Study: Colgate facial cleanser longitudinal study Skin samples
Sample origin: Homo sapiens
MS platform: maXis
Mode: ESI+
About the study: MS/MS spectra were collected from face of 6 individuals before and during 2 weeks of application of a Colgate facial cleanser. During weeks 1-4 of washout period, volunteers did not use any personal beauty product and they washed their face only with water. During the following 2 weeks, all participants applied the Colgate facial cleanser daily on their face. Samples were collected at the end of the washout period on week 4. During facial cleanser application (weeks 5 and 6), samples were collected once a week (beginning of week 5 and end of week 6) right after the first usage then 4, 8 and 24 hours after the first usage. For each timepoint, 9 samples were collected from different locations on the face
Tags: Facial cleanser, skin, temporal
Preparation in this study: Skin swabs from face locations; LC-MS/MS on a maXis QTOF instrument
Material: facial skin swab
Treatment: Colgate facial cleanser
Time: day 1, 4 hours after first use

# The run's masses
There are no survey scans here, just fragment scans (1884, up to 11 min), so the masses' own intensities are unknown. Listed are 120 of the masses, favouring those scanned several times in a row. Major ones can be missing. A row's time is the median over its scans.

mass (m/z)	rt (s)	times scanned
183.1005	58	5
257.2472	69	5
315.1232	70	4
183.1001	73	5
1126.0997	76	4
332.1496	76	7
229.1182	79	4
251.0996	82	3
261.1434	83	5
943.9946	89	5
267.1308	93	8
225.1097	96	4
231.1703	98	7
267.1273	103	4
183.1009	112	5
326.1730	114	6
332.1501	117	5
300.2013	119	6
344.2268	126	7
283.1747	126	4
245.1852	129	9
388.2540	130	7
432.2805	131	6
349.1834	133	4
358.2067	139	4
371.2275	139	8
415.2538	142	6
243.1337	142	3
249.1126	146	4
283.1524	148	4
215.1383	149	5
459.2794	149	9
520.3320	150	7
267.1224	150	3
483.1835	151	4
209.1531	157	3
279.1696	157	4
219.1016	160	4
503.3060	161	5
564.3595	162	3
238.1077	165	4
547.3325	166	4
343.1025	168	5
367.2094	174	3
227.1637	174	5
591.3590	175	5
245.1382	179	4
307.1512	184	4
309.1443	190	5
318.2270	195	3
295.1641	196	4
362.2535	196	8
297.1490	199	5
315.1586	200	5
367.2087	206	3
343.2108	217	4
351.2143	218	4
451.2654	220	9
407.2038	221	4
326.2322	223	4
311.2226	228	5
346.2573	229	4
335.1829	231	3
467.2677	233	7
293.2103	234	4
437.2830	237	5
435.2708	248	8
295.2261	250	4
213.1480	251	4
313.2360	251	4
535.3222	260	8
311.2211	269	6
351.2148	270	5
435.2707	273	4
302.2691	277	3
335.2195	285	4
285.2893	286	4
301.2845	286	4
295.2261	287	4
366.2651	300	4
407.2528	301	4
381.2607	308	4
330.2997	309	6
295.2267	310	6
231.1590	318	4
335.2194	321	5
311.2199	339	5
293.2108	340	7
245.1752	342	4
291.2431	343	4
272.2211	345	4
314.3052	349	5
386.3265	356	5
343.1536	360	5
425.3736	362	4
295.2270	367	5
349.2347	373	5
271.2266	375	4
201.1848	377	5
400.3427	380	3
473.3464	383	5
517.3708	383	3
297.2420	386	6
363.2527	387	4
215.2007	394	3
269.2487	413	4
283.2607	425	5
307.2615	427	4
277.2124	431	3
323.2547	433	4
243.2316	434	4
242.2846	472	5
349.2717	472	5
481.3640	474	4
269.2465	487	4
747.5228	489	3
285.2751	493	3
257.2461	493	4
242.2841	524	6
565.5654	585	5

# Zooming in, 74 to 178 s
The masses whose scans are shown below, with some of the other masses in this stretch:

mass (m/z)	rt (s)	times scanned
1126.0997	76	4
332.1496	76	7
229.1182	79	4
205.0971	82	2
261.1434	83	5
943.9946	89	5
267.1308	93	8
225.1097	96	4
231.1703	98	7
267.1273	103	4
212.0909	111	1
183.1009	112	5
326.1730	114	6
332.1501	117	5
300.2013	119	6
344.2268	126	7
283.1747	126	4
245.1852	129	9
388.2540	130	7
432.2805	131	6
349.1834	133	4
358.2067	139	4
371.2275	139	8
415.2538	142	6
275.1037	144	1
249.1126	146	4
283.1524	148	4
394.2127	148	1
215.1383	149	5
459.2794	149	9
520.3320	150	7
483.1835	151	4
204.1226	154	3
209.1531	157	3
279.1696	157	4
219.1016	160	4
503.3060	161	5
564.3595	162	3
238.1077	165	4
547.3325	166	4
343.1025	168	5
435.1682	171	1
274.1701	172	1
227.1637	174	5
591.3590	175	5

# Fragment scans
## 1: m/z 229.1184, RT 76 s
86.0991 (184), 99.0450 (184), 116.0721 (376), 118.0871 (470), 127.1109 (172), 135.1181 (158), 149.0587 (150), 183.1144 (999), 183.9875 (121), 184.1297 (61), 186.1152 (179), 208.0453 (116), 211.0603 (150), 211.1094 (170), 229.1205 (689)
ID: Precursor loses CH2O2 to 183.1144. By mass alone: 118.0871 C5H12NO2+, 99.0450 C5H7O2+.

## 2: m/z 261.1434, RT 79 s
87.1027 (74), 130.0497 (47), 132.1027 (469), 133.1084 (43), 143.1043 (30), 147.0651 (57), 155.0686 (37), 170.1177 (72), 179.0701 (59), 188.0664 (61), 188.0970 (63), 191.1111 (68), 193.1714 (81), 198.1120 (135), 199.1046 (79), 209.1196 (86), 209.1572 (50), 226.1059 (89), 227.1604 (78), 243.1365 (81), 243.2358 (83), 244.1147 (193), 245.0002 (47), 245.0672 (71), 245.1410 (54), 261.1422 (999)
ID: Tentatively gamma-Glutamylleucine, CC(C)CC(NC(=O)CCC(N)C(=O)O)C(=O)O or a related isomer (C11H20N2O5, [M+H]+).

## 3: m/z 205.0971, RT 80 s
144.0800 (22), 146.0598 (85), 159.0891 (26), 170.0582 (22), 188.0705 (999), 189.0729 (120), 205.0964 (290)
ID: Composition C11H13N2O2+; not identified further. Class: Indoles and derivatives.
Peaks: 146.0598 C9H8NO+ (C2H5NO lost) | 188.0705 C11H10NO2+ (NH3 lost) | 205.0964 C11H13N2O2+ precursor

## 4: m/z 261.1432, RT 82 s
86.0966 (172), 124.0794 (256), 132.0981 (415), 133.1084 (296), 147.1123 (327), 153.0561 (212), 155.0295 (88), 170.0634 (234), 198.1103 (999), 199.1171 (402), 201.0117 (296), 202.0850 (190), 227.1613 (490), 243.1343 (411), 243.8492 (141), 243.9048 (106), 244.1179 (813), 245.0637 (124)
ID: Precursor loses NH3 to 244.1179. By mass alone: 86.0966 C5H12N+. Often a marker: 86.0966 (leucine or isoleucine immonium); isomers are possible.

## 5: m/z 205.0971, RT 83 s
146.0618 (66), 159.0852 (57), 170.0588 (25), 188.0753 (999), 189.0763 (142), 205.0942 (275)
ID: Composition C11H13N2O2+; not identified further. A better scan would help confirm this. Some main peaks are unassigned, so the spectrum may be mixed.

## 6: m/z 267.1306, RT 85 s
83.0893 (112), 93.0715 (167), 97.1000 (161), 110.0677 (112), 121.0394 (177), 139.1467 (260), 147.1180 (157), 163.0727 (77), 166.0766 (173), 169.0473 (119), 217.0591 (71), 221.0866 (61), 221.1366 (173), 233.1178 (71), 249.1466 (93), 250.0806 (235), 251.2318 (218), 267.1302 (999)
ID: By mass alone: 97.1000 C7H13+.

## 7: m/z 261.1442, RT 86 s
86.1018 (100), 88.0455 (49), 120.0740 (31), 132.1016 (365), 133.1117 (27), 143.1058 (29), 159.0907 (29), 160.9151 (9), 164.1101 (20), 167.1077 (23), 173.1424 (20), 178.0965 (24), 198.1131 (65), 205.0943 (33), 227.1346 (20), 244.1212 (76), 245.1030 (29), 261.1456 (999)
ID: Tentatively gamma-Glutamylleucine, CC(C)CC(NC(=O)CCC(N)C(=O)O)C(=O)O or a related isomer (C11H20N2O5, [M+H]+). Class: Carboxylic acids and derivatives.
Peaks: 132.1016 C6H14NO2+ | 143.1058 C8H15O2+ | 159.0907 C10H11N2+ | 167.1077 C10H15O2+ (CH6N2O3 lost) | 198.1131 C10H16NO3+ (CH5NO2 lost) | 261.1456 C11H21N2O5+ precursor

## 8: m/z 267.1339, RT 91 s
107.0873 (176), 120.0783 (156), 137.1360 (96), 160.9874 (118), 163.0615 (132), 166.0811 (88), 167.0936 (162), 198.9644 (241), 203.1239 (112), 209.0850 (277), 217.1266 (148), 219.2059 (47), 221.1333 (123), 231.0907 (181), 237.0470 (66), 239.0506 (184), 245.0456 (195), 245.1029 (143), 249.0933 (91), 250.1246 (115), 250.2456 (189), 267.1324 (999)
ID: Tentative composition C13H19N2O4+. A better scan would help confirm this.

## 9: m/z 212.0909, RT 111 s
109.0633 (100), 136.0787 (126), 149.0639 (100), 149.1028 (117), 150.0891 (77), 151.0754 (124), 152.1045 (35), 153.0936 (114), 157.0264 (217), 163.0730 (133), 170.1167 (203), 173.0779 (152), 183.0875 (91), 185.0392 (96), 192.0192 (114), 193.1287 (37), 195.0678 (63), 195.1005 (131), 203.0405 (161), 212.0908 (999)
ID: Tentative composition C8H15NNaO4+. Another ion of the same compound would help confirm this.

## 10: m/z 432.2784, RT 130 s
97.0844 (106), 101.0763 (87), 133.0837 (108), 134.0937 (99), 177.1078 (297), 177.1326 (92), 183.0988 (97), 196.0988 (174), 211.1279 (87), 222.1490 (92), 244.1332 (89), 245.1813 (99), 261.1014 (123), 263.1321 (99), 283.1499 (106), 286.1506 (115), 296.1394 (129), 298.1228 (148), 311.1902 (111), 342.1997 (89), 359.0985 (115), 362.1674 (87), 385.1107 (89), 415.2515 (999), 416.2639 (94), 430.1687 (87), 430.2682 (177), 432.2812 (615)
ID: Tentative composition C18H42NO10+. A better scan would help confirm this.

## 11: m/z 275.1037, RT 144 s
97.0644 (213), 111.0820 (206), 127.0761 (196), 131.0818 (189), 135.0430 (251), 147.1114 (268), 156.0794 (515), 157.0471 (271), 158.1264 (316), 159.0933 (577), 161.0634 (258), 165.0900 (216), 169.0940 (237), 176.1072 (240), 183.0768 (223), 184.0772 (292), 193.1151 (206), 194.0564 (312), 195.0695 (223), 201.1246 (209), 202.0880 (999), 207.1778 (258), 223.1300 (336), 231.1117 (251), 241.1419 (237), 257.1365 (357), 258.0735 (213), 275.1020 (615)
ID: Tentative composition C14H15N2O4+. A better scan would help confirm this.

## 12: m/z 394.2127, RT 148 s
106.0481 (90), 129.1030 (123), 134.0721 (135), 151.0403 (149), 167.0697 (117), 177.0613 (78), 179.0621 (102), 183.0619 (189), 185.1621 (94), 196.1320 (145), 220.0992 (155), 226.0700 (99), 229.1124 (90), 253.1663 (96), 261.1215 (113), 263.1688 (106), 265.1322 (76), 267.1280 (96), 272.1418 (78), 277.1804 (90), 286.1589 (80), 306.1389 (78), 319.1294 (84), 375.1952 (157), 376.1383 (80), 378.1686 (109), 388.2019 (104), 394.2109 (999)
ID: By mass alone: 129.1030 C6H13N2O+.

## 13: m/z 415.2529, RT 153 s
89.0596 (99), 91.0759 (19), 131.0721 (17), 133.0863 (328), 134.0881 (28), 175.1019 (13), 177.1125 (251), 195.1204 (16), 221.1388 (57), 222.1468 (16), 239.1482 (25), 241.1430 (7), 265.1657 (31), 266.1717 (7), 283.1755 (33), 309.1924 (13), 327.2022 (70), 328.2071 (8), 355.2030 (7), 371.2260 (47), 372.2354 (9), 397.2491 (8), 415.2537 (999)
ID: Composition C18H39O10+; not identified further. Class: Organooxygen compounds. May be an in-source fragment.
Peaks: 89.0596 C4H9O2+ | 91.0759 C4H11O2+ | 133.0863 C6H13O3+ | 177.1125 C8H17O4+ | 221.1388 C10H21O5+ | 239.1482 C10H23O6+ | 265.1657 C12H25O6+ | 283.1755 C12H27O7+ | 327.2022 C14H31O8+ (C4H8O2 lost) | 371.2260 C16H35O9+ (C2H4O lost) | 415.2537 C18H39O10+ precursor

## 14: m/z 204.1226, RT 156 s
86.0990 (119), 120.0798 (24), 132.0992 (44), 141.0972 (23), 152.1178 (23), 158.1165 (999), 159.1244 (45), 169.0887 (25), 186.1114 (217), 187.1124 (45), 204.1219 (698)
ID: Composition C9H18NO4+; not identified further. Class: Carboxylic acids and derivatives.
Peaks: 158.1165 C8H16NO2+ (CH2O2 lost) | 186.1114 C9H16NO3+ (H2O lost) | 204.1219 C9H18NO4+ precursor

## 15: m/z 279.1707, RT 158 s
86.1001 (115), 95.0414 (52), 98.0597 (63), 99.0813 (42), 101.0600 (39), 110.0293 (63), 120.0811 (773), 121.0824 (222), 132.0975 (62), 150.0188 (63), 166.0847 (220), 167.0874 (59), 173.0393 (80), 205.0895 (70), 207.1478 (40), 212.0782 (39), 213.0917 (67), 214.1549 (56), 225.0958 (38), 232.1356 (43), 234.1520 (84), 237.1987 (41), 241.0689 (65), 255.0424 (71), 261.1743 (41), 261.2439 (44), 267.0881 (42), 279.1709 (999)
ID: Ion C15H23N2O3+, likely [M+H]+ of C15H22N2O3; structure open. Class: Carboxylic acids and derivatives.
Peaks: 98.0597 C5H8NO+ | 99.0813 C6H11O+ | 101.0600 C5H9O2+ | 120.0811 C8H10N+ | 150.0188 C7H4NO3+ | 166.0847 C9H12NO2+ | 207.1478 C12H19N2O+ (C3H4O2 lost) | 279.1709 C15H23N2O3+ precursor

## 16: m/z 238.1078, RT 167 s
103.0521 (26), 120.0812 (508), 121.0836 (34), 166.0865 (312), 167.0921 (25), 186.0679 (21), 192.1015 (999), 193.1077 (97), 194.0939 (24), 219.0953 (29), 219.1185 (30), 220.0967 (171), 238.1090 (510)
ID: Composition C12H16NO4+; not identified further. Class: Carboxylic acids and derivatives.
Peaks: 120.0812 C8H10N+ | 166.0865 C9H12NO2+ (C3H4O2 lost) | 192.1015 C11H14NO2+ (CH2O2 lost) | 220.0967 C12H14NO3+ (H2O lost) | 238.1090 C12H16NO4+ precursor

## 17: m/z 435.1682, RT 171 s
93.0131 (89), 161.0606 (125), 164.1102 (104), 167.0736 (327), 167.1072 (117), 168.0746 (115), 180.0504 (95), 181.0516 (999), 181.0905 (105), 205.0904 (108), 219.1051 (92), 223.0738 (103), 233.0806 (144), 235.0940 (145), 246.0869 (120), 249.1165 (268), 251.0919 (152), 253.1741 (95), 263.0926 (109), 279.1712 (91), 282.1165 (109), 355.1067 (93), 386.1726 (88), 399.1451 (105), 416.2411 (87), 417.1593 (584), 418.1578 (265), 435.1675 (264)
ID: Tentative composition C22H27O9+. A better scan would help confirm this.

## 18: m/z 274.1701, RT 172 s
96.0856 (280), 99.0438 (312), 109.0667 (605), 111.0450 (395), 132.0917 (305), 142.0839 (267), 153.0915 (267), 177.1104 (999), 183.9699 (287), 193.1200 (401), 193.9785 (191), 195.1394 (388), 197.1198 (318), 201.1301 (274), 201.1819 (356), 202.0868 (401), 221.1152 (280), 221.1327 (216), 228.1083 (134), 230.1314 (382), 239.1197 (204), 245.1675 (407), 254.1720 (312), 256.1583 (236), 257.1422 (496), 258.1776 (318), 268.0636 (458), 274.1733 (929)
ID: Precursor loses NH3 to 257.1422, H2O to 256.1583.

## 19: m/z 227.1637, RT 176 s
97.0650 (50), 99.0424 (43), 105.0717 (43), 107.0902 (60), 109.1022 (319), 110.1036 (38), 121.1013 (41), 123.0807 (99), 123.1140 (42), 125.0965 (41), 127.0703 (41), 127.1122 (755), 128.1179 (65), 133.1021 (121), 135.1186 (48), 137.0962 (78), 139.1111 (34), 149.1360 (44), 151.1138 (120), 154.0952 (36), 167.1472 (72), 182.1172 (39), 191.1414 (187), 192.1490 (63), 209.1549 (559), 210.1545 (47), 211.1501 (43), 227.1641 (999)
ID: Composition C13H23O3+; not identified further.
Peaks: 97.0650 C6H9O+ | 109.1022 C8H13+ | 121.1013 C9H13+ | 123.0807 C8H11O+ | 125.0965 C8H13O+ | 127.1122 C8H15O+ | 133.1021 C10H13+ | 137.0962 C9H13O+ (C4H10O2 lost) | 139.1111 C9H15O+ (C4H8O2 lost) | 191.1414 C13H19O+ (2 H2O lost) | 209.1549 C13H21O2+ (H2O lost) | 227.1641 C13H23O3+ precursor

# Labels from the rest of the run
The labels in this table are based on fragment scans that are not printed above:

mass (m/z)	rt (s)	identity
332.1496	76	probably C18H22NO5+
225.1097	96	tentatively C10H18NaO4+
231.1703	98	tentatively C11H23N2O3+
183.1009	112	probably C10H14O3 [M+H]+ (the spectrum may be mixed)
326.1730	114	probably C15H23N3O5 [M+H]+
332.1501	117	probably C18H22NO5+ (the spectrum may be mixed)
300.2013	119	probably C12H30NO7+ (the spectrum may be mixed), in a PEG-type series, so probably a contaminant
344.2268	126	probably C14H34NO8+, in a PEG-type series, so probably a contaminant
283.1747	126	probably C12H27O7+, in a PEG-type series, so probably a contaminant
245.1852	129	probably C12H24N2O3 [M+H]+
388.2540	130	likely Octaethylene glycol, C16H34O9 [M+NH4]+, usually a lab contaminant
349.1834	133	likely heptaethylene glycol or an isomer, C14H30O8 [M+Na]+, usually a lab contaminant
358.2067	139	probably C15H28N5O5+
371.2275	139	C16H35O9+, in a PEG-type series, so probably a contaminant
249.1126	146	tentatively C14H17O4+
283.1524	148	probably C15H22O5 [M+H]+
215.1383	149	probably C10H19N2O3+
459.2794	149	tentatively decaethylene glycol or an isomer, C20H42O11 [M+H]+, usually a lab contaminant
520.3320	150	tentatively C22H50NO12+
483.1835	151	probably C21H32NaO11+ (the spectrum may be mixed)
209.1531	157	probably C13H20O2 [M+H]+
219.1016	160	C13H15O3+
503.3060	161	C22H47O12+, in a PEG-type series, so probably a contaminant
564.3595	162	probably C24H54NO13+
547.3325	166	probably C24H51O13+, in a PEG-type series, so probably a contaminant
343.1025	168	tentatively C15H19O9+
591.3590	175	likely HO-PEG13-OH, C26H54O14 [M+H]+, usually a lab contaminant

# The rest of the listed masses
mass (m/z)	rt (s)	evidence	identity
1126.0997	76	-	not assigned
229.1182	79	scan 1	not assigned
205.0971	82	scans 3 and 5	C11H13N2O2+
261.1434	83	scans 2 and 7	tentatively gamma-Glutamylleucine or an isomer, C11H20N2O5 [M+H]+
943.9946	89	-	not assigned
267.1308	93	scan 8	tentatively C13H19N2O4+
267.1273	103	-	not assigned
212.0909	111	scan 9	tentatively C8H15NNaO4+
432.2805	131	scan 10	tentatively C18H42NO10+, in a PEG-type series, so probably a contaminant
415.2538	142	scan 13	C18H39O10+, in a PEG-type series, so probably a contaminant
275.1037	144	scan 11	tentatively C14H15N2O4+
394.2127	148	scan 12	not assigned
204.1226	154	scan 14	C9H18NO4+
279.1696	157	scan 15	probably C15H22N2O3 [M+H]+
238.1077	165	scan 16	C12H16NO4+
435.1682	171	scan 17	tentatively C22H27O9+
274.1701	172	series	probably an ethoxylated polymer, in a series 44.026 Da apart in neutral mass
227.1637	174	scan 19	C13H23O3+